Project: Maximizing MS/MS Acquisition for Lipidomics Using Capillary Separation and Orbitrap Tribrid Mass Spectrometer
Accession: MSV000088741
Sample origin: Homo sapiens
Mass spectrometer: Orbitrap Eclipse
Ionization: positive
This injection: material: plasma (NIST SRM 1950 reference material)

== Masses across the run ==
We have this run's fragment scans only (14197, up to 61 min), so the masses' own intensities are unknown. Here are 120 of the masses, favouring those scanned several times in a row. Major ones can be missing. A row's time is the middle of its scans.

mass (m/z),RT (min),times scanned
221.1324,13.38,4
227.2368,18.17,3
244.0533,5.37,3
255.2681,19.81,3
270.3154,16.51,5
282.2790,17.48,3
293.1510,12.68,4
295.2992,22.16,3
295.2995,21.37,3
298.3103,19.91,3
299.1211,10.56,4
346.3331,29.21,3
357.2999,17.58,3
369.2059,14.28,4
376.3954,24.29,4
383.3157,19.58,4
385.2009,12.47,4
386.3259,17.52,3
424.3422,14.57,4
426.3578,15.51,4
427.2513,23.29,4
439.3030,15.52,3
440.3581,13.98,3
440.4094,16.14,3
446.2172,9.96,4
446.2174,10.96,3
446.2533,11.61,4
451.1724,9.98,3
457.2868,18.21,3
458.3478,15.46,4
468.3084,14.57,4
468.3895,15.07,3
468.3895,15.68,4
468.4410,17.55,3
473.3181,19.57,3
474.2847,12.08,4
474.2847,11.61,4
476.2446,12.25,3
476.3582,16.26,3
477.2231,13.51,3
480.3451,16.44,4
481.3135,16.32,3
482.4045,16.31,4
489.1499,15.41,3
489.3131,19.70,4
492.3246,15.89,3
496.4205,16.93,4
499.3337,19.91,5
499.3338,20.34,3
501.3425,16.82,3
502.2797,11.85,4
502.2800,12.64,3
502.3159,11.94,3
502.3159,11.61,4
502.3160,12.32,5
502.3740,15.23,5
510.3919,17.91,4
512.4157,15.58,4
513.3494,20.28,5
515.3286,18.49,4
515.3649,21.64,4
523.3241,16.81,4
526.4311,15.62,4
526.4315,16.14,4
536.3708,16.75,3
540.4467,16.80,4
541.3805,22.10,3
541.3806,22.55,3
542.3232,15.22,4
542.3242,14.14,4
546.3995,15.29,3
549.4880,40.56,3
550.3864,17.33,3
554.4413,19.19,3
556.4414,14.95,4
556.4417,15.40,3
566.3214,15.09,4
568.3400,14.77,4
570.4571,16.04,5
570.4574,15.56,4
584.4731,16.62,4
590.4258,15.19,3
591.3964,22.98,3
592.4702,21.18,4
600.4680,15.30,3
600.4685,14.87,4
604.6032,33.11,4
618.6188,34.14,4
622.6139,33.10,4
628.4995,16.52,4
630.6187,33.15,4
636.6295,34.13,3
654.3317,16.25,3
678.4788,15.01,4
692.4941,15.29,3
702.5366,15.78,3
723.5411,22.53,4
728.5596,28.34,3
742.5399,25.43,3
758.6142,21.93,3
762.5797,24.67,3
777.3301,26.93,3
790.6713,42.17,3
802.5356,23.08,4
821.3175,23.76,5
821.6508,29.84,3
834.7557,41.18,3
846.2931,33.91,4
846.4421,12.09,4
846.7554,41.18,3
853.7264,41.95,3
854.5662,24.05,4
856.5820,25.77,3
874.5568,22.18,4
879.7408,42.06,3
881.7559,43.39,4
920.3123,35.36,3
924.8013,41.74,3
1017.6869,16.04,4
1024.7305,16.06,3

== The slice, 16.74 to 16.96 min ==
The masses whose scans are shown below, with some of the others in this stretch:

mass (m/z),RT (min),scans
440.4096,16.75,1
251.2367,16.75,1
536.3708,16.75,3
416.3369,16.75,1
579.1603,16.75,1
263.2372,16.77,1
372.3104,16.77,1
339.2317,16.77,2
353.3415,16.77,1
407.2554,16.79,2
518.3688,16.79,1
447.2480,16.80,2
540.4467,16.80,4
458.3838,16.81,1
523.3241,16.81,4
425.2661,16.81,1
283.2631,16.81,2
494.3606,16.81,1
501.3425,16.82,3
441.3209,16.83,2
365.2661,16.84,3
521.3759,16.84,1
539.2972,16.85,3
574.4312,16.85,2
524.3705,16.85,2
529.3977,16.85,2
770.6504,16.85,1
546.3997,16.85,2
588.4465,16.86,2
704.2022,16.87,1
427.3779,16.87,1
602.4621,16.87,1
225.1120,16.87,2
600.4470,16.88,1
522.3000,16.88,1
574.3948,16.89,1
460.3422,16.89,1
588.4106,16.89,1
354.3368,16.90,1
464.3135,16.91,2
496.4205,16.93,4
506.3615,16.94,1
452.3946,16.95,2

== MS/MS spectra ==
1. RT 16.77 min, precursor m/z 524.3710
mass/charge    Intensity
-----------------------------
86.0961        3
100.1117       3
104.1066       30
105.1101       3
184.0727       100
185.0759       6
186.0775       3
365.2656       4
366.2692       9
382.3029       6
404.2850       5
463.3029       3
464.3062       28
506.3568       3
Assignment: LPC 18:0, C26H54NO7P, [M+H]+; lysophosphatidylcholine by its class-specific fragments. Branching and the place of the chain on the backbone are not determined.
Peaks:
104.1066 C5H14NO+
184.0727 C5H15NO4P+

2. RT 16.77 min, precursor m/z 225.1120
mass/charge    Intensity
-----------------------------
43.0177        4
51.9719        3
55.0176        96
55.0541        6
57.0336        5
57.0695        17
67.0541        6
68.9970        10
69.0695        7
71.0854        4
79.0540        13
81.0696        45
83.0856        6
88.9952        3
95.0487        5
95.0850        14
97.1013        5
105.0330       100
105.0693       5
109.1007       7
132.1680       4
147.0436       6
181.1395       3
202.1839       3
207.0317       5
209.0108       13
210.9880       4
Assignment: Likely formula C12H16O4 ([M+H]+, ion C12H17O4+). Estimated probability 0.90.
Peaks:
55.0176 C3H3O+
55.0541 C4H7+
57.0336 C3H5O+
57.0695 C4H9+
67.0541 C5H7+
68.9970 C3HO2+
69.0695 C5H9+
79.0540 C6H7+
81.0696 C6H9+
83.0856 C6H11+
95.0487 C6H7O+
95.0850 C7H11+
97.1013 C7H13+
105.0330 C7H5O+
105.0693 C8H9+
109.1007 C8H13+
147.0436 C9H7O2+
Possible structures for C12H16O4 [M+H]+ (probability):
(2-prop-2-enoyloxycyclohexyl) prop-2-enoate, C=CC(=O)OC1CCCCC1OC(=O)C=C 0.08
(4-prop-2-enoyloxycyclohexyl) prop-2-enoate, C=CC(=O)OC1CCC(OC(=O)C=C)CC1 0.08
(3-prop-2-enoyloxycyclohexyl) prop-2-enoate, C=CC(=O)OC1CCCC(OC(=O)C=C)C1 0.03
something else 0.81

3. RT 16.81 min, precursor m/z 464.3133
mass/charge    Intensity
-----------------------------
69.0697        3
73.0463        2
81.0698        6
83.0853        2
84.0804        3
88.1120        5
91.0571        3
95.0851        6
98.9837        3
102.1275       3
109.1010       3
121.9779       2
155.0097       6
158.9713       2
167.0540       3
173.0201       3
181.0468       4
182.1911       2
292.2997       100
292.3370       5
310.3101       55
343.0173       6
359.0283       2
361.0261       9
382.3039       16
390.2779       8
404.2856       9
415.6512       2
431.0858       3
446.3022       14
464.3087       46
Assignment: Tentative: LPE O-18:2 (C23H46NO6P, [M+H]+). Belongs to ether lysophosphatidylethanolamine.
Peaks:
81.0698 C6H9+
83.0853 C6H11+
84.0804 C5H10N+
95.0851 C7H11+
98.9837 H4O4P+
109.1010 C8H13+
155.0097 C3H8O5P+
173.0201 C3H10O6P+
292.2997 C20H38N+
310.3101 C20H40NO+
446.3022 C23H45NO5P+ (H2O lost)
464.3087 C23H47NO6P+ precursor

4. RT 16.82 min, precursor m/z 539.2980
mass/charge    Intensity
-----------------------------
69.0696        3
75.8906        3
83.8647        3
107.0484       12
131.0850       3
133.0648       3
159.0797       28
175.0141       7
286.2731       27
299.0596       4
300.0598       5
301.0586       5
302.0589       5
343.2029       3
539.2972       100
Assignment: Tentatively 2,3-diacetyloxypropyl 10-acetyloxyoctadecanoate, CCCCCCCCC(CCCCCCCCC(=O)OCC(COC(C)=O)OC(C)=O)OC(C)=O or a related isomer (C27H48O8, [M+K]+). Another ion of the same compound would help confirm this. Estimated probability 0.51.
Peaks:
69.0696 C5H9+
107.0484 C7H7O+
131.0850 C10H11+
133.0648 C9H9O+
159.0797 C11H11O+
343.2029 C20H32KO2+
539.2972 C27H48KO8+ precursor

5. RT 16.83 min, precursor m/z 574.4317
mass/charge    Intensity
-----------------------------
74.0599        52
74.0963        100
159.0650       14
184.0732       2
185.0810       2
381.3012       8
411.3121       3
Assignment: Low-mass fragments fit 159.0650 C7H11O4+, 74.0963 C4H12N+, 74.0599 C3H8NO+.

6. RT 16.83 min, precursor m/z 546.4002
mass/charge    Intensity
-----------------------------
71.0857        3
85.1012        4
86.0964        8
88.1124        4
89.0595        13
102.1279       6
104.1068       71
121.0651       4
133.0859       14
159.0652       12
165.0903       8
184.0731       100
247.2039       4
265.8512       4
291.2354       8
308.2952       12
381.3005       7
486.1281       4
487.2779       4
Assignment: Candidate ion formulas, none certain: C29H56NO8+, score 0.80. Assuming C29H56NO8+: assigned ions: 165.0903 C10H13O2+, 159.0652 C7H11O4+, 104.1068 C5H14NO+, 102.1279 C6H16N+, 86.0964 C5H12N+, 85.1012 C6H13+.

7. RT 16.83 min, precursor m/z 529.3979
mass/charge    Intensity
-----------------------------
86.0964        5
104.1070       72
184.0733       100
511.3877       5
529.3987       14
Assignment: Candidate ion formulas, none certain: C25H58N2O7P+, score 0.81; C30H54N2NaO4+, score 0.11. Assuming C25H58N2O7P+: fragments: 184.0733 C5H15NO4P+, 104.1070 C5H14NO+, 86.0964 C5H12N+.

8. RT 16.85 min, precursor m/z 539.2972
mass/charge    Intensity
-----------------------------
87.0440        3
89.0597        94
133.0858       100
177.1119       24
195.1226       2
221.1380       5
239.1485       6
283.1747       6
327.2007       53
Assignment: Ion formula probably C27H48KO8+. Another ion of the same compound would help confirm this. Estimated probability 0.71.
Peaks:
239.1485 C10H23O6+
283.1747 C12H27O7+
327.2007 C14H31O8+

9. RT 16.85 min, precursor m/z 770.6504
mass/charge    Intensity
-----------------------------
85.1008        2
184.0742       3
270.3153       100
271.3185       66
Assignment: Ion formula probably C45H88NO8+.
Peaks:
270.3153 C18H40N+

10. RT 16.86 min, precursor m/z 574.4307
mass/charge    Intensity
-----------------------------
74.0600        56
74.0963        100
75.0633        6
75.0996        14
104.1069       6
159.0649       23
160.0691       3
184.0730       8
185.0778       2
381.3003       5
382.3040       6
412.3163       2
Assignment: Low-mass fragments fit 159.0649 C7H11O4+, 104.1069 C5H14NO+, 74.0963 C4H12N+, 74.0600 C3H8NO+.

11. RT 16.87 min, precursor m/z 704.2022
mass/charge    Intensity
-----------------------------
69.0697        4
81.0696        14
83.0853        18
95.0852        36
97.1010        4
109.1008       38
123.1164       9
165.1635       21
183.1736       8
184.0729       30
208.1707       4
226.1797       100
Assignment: Candidate ion formulas, none certain: C29H38NO19+, score 0.70. If right, neutral C29H34O19, [M+NH4]+. Assuming C29H38NO19+: fragments: 226.1797 C13H24NO2+, 183.1736 C12H23O+, 165.1635 C12H21+, 123.1164 C9H15+, 109.1008 C8H13+, 95.0852 C7H11+, 83.0853 C6H11+, 81.0696 C6H9+, 69.0697 C5H9+.

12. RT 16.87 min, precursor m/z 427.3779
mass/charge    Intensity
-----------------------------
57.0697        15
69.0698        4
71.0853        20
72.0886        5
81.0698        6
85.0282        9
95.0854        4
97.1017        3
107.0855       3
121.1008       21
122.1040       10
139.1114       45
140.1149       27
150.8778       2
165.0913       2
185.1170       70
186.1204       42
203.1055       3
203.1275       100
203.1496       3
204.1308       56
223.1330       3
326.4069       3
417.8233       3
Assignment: Likely formula C26H50O4 ([M+H]+, ion C26H51O4+). Estimated probability 0.99. Likely class: Fatty Acyls.
Peaks:
57.0697 C4H9+
71.0853 C5H11+
81.0698 C6H9+
85.0282 C4H5O2+
121.1008 C9H13+
139.1114 C9H15O+
185.1170 C10H17O3+
203.1275 C10H19O4+
Possible structures for C26H50O4 [M+H]+ (probability):
bis (2ethylhexyl) sebacate, CCCCC(CC)COC(=O)CCCCCCCCC(=O)OCC(CC)CCCC 0.10
Dioctyl sebacate, CCCCCCCCOC(=O)CCCCCCCCC(=O)OCCCCCCCC 0.10
bis(6-methylheptyl) decanedioate, CC(C)CCCCCOC(=O)CCCCCCCCC(=O)OCCCCCC(C)C 0.03
something else 0.77

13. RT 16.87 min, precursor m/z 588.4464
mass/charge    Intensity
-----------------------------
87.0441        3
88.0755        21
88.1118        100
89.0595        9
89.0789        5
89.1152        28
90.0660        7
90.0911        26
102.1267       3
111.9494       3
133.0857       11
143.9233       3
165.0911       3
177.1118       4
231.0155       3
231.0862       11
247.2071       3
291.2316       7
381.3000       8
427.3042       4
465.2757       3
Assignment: Ion formula probably C32H62NO8+. This spectrum alone may not be enough to confirm it. Estimated probability 0.56.
Peaks:
231.0862 C10H15O6+
291.2316 C19H31O2+
381.3000 C23H41O4+

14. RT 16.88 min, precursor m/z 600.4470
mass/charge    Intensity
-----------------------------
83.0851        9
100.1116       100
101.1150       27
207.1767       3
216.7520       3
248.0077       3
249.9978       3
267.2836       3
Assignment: Candidate ion formulas, none certain: C33H62NO8+, score 0.62. Assuming C33H62NO8+: fragments: 100.1116 C6H14N+, 83.0851 C6H11+.

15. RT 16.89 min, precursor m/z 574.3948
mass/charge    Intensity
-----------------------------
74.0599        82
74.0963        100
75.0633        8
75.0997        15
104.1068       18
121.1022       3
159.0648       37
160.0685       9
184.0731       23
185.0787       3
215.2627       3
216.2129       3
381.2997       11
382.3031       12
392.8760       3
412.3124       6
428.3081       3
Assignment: Low-mass fragments fit 159.0648 C7H11O4+, 104.1068 C5H14NO+, 74.0963 C4H12N+, 74.0599 C3H8NO+. Possible markers: 104.1068 (choline).

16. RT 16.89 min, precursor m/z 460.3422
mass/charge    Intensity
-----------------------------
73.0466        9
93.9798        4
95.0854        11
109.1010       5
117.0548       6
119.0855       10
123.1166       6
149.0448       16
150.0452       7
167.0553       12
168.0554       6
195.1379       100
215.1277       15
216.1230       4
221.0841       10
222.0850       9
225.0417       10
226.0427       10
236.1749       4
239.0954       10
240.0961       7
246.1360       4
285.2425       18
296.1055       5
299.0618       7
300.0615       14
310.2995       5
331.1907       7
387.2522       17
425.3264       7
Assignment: Ion formula probably C28H46NO4+. A better scan would help confirm this. Estimated probability 0.76.
Peaks:
95.0854 C7H11+
109.1010 C8H13+
117.0548 C5H9O3+
119.0855 C9H11+
123.1166 C9H15+
195.1379 C12H19O2+
215.1277 C11H19O4+
216.1230 C10H18NO4+
285.2425 C17H33O3+
331.1907 C20H27O4+
387.2522 C24H35O4+ (C4H11N lost)

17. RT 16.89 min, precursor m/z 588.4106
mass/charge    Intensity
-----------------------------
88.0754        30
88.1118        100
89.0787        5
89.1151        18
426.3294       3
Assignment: Candidate ion formulas, none certain: C31H58NO9+, score 0.52. Assuming C31H58NO9+: fragments: 88.1118 C5H14N+, 88.0754 C4H10NO+.

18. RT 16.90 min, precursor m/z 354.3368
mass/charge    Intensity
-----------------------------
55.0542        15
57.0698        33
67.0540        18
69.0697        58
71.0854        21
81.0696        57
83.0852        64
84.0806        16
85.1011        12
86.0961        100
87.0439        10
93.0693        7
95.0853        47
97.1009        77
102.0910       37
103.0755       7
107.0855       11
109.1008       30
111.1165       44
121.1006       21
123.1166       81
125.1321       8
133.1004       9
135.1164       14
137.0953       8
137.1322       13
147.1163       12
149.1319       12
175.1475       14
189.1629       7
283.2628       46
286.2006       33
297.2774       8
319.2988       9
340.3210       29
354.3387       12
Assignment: Ion formula C22H44NO2+; adduct and structure open. Estimated probability 1.00.
Peaks:
55.0542 C4H7+
57.0698 C4H9+
67.0540 C5H7+
69.0697 C5H9+
71.0854 C5H11+
81.0696 C6H9+
83.0852 C6H11+
84.0806 C5H10N+
85.1011 C6H13+
86.0961 C5H12N+
87.0439 C4H7O2+
93.0693 C7H9+
95.0853 C7H11+
97.1009 C7H13+
102.0910 C5H12NO+
103.0755 C5H11O2+
107.0855 C8H11+
109.1008 C8H13+
111.1165 C8H15+
121.1006 C9H13+
123.1166 C9H15+
125.1321 C9H17+
133.1004 C10H13+
135.1164 C10H15+
137.0953 C9H13O+
137.1322 C10H17+
147.1163 C11H15+
149.1319 C11H17+
175.1475 C13H19+
189.1629 C14H21+
283.2628 C18H35O2+ (C4H9N lost)
297.2774 C19H37O2+ (C3H7N lost)
319.2988 C22H39O+ (H2O + NH3 lost)
340.3210 C21H42NO2+ (CH2 lost)
354.3387 C22H44NO2+ precursor

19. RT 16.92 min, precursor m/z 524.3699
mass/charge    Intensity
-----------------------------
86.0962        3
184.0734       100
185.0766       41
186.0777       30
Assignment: Ion formula C26H55NO7P+; adduct and structure open. Estimated probability 1.00. Likely class: Glycerophospholipids.
Peaks:
184.0734 C5H15NO4P+

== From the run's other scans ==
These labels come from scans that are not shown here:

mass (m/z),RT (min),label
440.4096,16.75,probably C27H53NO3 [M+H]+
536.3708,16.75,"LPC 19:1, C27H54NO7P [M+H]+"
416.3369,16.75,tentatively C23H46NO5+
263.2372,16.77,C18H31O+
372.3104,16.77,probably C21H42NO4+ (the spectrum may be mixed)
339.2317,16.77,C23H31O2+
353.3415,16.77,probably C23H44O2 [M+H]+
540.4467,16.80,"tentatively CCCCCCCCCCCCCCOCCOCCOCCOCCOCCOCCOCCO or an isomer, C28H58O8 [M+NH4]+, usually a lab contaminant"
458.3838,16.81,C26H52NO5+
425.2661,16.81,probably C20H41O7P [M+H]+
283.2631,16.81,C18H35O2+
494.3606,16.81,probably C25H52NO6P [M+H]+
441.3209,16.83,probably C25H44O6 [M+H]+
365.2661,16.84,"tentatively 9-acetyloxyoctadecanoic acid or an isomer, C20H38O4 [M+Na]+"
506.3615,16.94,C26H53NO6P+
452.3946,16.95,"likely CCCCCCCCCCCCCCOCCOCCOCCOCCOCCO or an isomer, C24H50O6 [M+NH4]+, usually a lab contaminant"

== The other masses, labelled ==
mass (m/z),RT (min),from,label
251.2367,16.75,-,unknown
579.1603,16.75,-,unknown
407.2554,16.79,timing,probably [M+H-H2O]+ of the molecule that gives 425.2661 (C20H41O7P)
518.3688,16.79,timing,probably [M+NH4]+ of the molecule that gives 539.2972 (C27H48O8)
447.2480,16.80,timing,probably [M+Na]+ of the molecule that gives 425.2661 (C20H41O7P)
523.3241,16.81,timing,probably [M+Na]+ of the molecule that gives 539.2972 (C27H48O8)
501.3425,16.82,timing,probably [M+H]+ of the molecule that gives 539.2972 (C27H48O8)
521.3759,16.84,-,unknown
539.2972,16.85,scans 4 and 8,"tentatively 2,3-diacetyloxypropyl 10-acetyloxyoctadecanoate or an isomer, C27H48O8 [M+K]+"
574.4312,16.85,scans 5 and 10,unknown
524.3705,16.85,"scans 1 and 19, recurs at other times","LPC 18:0, C26H54NO7P [M+H]+ (perhaps background, or a peak's tail)"
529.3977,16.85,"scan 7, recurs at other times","unknown (perhaps background, or a peak's tail)"
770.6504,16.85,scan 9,tentatively C45H88NO8+
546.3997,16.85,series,"probably a PEG-type polymer or detergent, one of a series 44.026 Da apart in neutral mass"
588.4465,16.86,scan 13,tentatively C32H62NO8+
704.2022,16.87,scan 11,unknown
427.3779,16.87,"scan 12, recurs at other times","probably C26H50O4 [M+H]+ (perhaps background, or a peak's tail)"
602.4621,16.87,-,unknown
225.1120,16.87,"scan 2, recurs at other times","probably C12H16O4 [M+H]+ (perhaps background, or a peak's tail)"
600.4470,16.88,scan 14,unknown
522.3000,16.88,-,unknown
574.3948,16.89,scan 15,unknown
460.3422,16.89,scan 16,tentatively C28H46NO4+
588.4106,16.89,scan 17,unknown
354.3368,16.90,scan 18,C22H44NO2+
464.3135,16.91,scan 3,"tentatively LPE O-18:2 or an isomer, C23H46NO6P [M+H]+"
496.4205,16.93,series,"probably a PEG-type polymer or detergent, one of a series 44.026 Da apart in neutral mass"

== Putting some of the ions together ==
- At 16.81 min, 3 masses probably come from one molecule, C20H41O7P: 425.2661 [M+H]+, 447.2480 [M+Na]+ and 407.2554 [M+H-H2O]+.
- At 16.85 min, 4 masses probably come from one molecule, tentatively 2,3-diacetyloxypropyl 10-acetyloxyoctadecanoate or an isomer (C27H48O8): 539.2972 [M+K]+, 501.3425 [M+H]+, 523.3241 [M+Na]+ and 518.3688 [M+NH4]+.